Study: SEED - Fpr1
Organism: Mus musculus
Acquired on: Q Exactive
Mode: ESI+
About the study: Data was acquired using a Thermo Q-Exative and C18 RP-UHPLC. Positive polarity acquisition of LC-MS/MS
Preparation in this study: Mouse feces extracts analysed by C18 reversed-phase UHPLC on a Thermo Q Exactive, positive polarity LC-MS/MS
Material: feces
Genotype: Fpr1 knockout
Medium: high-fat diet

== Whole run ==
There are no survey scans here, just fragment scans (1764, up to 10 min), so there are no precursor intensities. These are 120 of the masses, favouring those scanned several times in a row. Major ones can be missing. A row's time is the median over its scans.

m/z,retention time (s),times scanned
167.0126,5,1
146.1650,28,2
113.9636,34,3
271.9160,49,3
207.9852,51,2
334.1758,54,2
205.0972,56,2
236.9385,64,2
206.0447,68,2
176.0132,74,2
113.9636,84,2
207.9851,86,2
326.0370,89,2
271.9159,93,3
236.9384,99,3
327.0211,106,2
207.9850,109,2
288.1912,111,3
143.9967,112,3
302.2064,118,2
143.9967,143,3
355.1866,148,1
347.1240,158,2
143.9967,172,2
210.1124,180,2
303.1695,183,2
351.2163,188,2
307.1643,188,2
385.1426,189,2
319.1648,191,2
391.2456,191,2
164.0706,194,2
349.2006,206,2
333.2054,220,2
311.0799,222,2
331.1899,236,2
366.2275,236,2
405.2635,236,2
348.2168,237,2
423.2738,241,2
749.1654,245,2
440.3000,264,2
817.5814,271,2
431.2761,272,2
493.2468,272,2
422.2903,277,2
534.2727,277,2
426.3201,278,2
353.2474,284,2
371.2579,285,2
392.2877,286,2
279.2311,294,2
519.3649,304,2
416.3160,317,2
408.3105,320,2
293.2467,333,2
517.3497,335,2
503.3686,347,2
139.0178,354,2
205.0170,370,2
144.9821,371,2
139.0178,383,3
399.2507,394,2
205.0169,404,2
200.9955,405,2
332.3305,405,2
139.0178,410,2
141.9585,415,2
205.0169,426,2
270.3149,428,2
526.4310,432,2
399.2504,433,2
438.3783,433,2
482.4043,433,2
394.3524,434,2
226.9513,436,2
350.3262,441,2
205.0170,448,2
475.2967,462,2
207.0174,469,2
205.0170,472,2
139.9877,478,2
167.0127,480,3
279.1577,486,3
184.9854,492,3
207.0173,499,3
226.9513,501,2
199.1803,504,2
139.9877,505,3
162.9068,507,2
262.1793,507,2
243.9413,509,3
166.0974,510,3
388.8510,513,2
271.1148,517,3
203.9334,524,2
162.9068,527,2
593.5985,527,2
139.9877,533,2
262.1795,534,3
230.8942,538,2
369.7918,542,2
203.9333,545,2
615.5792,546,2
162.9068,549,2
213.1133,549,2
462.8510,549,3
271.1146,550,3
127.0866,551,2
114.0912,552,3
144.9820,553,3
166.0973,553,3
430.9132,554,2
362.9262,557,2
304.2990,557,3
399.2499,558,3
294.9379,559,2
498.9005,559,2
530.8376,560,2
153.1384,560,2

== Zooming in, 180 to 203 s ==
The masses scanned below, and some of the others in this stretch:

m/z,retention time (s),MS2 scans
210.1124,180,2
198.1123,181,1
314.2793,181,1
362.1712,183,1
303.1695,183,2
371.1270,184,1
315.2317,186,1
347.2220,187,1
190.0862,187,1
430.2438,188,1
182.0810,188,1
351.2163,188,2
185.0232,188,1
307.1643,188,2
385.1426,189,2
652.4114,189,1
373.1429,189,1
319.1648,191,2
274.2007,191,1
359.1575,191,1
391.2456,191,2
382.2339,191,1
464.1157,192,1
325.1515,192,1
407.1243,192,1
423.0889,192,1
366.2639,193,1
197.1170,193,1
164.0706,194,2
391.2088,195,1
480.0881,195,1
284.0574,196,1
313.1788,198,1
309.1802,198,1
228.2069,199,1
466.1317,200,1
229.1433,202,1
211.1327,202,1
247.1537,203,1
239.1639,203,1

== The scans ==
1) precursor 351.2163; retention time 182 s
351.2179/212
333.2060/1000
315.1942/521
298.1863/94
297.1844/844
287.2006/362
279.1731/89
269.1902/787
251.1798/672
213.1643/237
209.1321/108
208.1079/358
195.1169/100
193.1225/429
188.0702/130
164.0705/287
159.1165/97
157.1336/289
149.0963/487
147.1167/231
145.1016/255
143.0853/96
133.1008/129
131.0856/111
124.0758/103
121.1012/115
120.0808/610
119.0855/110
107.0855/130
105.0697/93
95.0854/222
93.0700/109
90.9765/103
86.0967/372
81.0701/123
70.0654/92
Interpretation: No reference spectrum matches. No confident formula. Losses from the precursor: H2O to 333.2060, 2 H2O to 315.1942, 3 H2O to 297.1844, CH2O2 + H2O to 287.2006. Fragments with one fitting formula: 159.1165 C12H15+, 157.1336 C8H17N2O+, 149.0963 C10H13O+, 147.1167 C11H15+, 145.1016 C11H13+, 143.0853 C11H11+, 133.1008 C10H13+, 131.0856 C10H11+, 124.0758 C7H10NO+, 121.1012 C9H13+, 120.0808 C8H10N+, 119.0855 C9H11+, 107.0855 C8H11+, 105.0697 C8H9+, 95.0854 C7H11+, 93.0700 C7H9+, 86.0967 C5H12N+, 81.0701 C6H9+, 70.0654 C4H8N+. Often a marker: 120.0808 (phenylalanine immonium), 86.0967 (leucine or isoleucine immonium); isomers are possible.

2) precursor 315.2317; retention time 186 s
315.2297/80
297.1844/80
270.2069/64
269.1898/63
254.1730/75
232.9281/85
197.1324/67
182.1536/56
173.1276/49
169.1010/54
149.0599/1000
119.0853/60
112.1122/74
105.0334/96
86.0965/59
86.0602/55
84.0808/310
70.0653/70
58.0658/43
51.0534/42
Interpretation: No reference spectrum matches. No confident formula. Fragments with one fitting formula: 169.1010 C13H13+, 119.0853 C9H11+, 112.1122 C7H14N+, 86.0965 C5H12N+, 86.0602 C4H8NO+, 84.0808 C5H10N+, 70.0653 C4H8N+. Often a marker: 84.0808 (lysine or pipecolate immonium); isomers are possible.

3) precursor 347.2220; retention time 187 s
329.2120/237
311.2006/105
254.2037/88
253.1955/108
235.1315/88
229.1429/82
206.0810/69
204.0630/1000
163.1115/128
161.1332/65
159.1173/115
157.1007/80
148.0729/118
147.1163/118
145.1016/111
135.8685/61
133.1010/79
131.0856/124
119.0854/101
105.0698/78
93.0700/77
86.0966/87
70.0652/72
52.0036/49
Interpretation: Composition C21H31O4+; not identified further. (p = 0.91).
Candidates, with the chance of each:
  CC12CCC(O)CC1=CCC1C2CCC2(C)C3C4COC12OC3CO4 as [M+H]+, p=0.14
  CC12OCC34C(O)CC5C(CC=C6CC(O)CCC65C)C3(CCC14)O2 as [M+H]+, p=0.06
  Tetrahydrocortisone, CC12CCC(O)CC1CCC1C2C(=O)CC2(C)C1CCC2(O)C(=O)CO as [M+H-H2O]+, p=0.06
  CC1OC(=O)C23CCC4C(CC=C5CC(O)CCC54C)C2(O)CCC13 as [M+H]+, p=0.05
  something else, p=0.69
Fragment ions:
  329.2120 C21H29O3+ (loss of H2O)
  311.2006 C21H27O2+ (loss of 2 H2O)
  253.1955 C19H25+ (loss of C2H6O4)
  229.1429 C12H21O4+ (loss of C9H10)
  163.1115 C11H15O+ (loss of C10H16O3)
  161.1332 C12H17+ (loss of C9H14O4)
  159.1173 C12H15+ (loss of C9H16O4)
  157.1007 C12H13+ (loss of C9H18O4)
  147.1163 C11H15+
  145.1016 C11H13+
  133.1010 C10H13+
  131.0856 C10H11+
  119.0854 C9H11+
  105.0698 C8H9+
  93.0700 C7H9+

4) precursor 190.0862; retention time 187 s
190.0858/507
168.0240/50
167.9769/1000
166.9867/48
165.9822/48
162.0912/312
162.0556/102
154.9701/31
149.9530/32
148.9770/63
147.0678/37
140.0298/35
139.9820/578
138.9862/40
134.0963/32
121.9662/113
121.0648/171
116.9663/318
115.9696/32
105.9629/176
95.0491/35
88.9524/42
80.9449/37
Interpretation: Ion formula probably C11H12NO2+. A better scan would help confirm this. Some main peaks are unassigned, so the spectrum may be mixed.

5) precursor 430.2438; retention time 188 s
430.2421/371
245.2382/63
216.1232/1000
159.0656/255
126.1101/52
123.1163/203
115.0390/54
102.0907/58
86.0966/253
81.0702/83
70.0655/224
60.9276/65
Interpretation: Ion formula probably C21H36NO8+. (p = 0.58).
Candidates for C21H35NO8 [M+H]+, with the chance of each:
  CC1(C)CC(OC(=O)CCCC(=O)O)CC(C)(C)N1CCOC(=O)CCCC(=O)O (in silico), p=0.14
  something else, p=0.86
Fragment ions:
  430.2421 C21H36NO8+ precursor
  216.1232 C10H18NO4+
  159.0656 C7H11O4+
  123.1163 C9H15+
  115.0390 C5H7O3+
  102.0907 C5H12NO+
  86.0966 C5H12N+
  81.0702 C6H9+
  70.0655 C4H8N+

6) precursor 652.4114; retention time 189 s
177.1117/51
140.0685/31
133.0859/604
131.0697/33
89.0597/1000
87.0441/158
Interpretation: Likely HO-PEG14-OH, OCCOCCOCCOCCOCCOCCOCCOCCOCCOCCOCCOCCOCCOCCO (C28H58O15, [M+NH4]+). (p = 0.86). Likely class: Organooxygen compounds.
Candidates for C28H58O15 [M+NH4]+, with the chance of each:
  HO-PEG14-OH, OCCOCCOCCOCCOCCOCCOCCOCCOCCOCCOCCOCCOCCOCCO, p=0.86
  something else, p=0.14
Fragment ions:
  177.1117 C8H17O4+ (piece *CCOCCOCCOCCO)
  133.0859 C6H13O3+ (piece *CCOCCOCCO)
  89.0597 C4H9O2+ (piece *CCOCCO)
  87.0441 C4H7O2+

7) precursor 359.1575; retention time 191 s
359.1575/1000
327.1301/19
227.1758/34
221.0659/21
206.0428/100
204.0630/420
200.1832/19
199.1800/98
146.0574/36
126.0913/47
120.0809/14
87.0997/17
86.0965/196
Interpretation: C17H24N2NaO5+; most likely C17H24N2O5 as [M+Na]+. No structure assigned. (p = 0.77).
Fragment ions:
  359.1575 C17H24N2NaO5+ precursor
  327.1301 C16H20N2NaO4+ (loss of CH4O)
  206.0428 C8H9NNaO4+ (loss of C9H15NO)
  204.0630 C9H11NNaO3+ (loss of C8H13NO2)
  146.0574 C7H9NNaO+
  126.0913 C7H12NO+
  86.0965 C5H12N+

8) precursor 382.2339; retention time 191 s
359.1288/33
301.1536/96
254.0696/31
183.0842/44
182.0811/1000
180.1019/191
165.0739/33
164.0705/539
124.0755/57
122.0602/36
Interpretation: Ion formula probably C19H32N3O5+. This ion alone may not settle the call. (p = 0.66).
Fragment ions:
  301.1536 C17H21N2O3+
  182.0811 C9H12NO3+
  180.1019 C10H14NO2+
  164.0705 C9H10NO2+
  124.0755 C7H10NO+

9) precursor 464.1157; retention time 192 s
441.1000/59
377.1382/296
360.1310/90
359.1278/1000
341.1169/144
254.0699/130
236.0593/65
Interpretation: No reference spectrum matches. Formula candidates: C17H26N3O8S2+ 0.14.

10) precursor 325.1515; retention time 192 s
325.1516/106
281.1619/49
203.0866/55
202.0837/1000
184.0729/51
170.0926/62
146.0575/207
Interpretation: C17H22N2NaO3+; most likely C17H22N2O3 as [M+Na]+. No structure assigned. (p = 0.72).
Fragment ions:
  325.1516 C17H22N2NaO3+ precursor
  281.1619 C16H22N2NaO+ (loss of CO2)
  202.0837 C10H13NNaO2+ (loss of C7H9NO)
  146.0575 C7H9NNaO+ (loss of C10H13NO2)

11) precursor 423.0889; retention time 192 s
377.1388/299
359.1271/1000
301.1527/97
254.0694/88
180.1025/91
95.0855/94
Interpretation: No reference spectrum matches. Formula candidates: C15H23N2O8S2+ 0.44. Fragments with one fitting formula: 95.0855 C7H11+.

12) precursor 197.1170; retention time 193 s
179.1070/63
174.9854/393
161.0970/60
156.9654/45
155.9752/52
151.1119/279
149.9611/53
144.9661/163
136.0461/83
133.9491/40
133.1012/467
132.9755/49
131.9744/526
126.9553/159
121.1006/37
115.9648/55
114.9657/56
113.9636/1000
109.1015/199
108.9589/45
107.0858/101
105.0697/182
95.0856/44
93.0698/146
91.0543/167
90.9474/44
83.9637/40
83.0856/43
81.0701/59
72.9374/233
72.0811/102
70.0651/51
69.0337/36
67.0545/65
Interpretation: C11H17O3+; most likely C11H16O3 as [M+H]+. No structure assigned. Some main peaks are unassigned, so the spectrum may be mixed.

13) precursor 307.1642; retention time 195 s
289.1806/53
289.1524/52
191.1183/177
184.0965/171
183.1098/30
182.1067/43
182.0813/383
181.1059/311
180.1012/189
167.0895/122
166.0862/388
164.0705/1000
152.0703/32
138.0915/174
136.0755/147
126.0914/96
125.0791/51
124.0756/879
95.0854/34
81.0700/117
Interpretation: Ion formula probably C16H23N2O4+. A better scan would help confirm this. (p = 0.70).
Fragment ions:
  191.1183 C11H15N2O+ (loss of C5H8O3)
  184.0965 C9H14NO3+ (loss of C7H9NO)
  182.0813 C9H12NO3+ (loss of C7H11NO)
  180.1012 C10H14NO2+ (loss of C6H9NO2)
  166.0862 C9H12NO2+ (loss of C7H11NO2)
  164.0705 C9H10NO2+ (loss of C7H13NO2)
  138.0915 C8H12NO+ (loss of C8H11NO3)
  136.0755 C8H10NO+ (loss of C8H13NO3)
  126.0914 C7H12NO+ (loss of C9H11NO3)
  124.0756 C7H10NO+ (loss of C9H13NO3)
  81.0700 C6H9+

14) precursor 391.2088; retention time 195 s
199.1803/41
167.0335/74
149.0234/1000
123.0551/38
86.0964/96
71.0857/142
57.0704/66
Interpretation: Ion formula probably C20H32NaO6+. This ion alone may not settle the call. (p = 0.79).
Fragment ions:
  167.0335 C8H7O4+
  149.0234 C8H5O3+
  71.0857 C5H11+
  57.0704 C4H9+

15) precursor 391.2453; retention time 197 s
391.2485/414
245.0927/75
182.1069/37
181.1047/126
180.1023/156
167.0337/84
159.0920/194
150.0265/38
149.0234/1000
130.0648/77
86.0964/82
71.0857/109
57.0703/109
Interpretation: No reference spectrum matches. No confident formula. Fragments with one fitting formula: 159.0920 C10H11N2+, 130.0648 C9H8N+, 86.0964 C5H12N+, 71.0857 C5H11+, 57.0703 C4H9+. Often a marker: 159.0920 (tryptophan immonium); isomers are possible.

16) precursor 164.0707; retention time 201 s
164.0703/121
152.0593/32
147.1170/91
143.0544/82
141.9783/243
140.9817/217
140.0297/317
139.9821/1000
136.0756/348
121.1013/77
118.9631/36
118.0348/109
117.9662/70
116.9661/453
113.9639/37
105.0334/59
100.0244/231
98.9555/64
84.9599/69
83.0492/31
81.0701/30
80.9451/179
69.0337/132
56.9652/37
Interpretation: Ion formula probably C9H10NO2+. This ion alone may not settle the call. Some main peaks are unassigned, so the spectrum may be mixed.

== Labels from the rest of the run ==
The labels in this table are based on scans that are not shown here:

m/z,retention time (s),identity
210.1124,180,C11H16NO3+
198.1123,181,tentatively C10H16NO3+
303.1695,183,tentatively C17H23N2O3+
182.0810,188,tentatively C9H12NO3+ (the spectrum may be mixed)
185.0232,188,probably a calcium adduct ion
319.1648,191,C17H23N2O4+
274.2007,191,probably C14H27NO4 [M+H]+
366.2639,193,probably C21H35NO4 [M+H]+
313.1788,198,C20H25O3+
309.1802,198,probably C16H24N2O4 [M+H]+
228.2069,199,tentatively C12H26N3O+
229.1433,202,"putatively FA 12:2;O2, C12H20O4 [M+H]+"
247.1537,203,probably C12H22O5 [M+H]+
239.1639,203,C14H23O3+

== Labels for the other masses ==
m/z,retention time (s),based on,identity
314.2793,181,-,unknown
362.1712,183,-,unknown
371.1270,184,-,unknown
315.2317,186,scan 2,unknown
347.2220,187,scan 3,C21H31O4+
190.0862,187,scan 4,tentatively C11H12NO2+ (the spectrum may be mixed)
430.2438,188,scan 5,tentatively C21H36NO8+
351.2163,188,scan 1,unknown
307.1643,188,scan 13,tentatively C16H23N2O4+
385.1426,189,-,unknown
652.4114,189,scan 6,"likely HO-PEG14-OH, C28H58O15 [M+NH4]+, usually a lab contaminant"
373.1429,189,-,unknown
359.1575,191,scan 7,probably C17H24N2O5 [M+Na]+
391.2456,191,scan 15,unknown
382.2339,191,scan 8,tentatively C19H32N3O5+
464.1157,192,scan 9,unknown
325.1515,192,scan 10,probably C17H22N2O3 [M+Na]+
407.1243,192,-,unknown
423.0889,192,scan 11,unknown
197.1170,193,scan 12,probably C11H16O3 [M+H]+ (the spectrum may be mixed)
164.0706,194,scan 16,tentatively C9H10NO2+ (the spectrum may be mixed)
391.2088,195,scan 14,tentatively C20H32NaO6+
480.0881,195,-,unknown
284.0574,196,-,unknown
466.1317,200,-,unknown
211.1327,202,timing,probably [M+H-H2O]+ of the molecule that gives 229.1433 (putatively FA 12:2;O2)

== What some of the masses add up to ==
- At 202 s, 2 masses probably come from one molecule, putatively FA 12:2;O2 (C12H20O4): 229.1433 [M+H]+ and 211.1327 [M+H-H2O]+.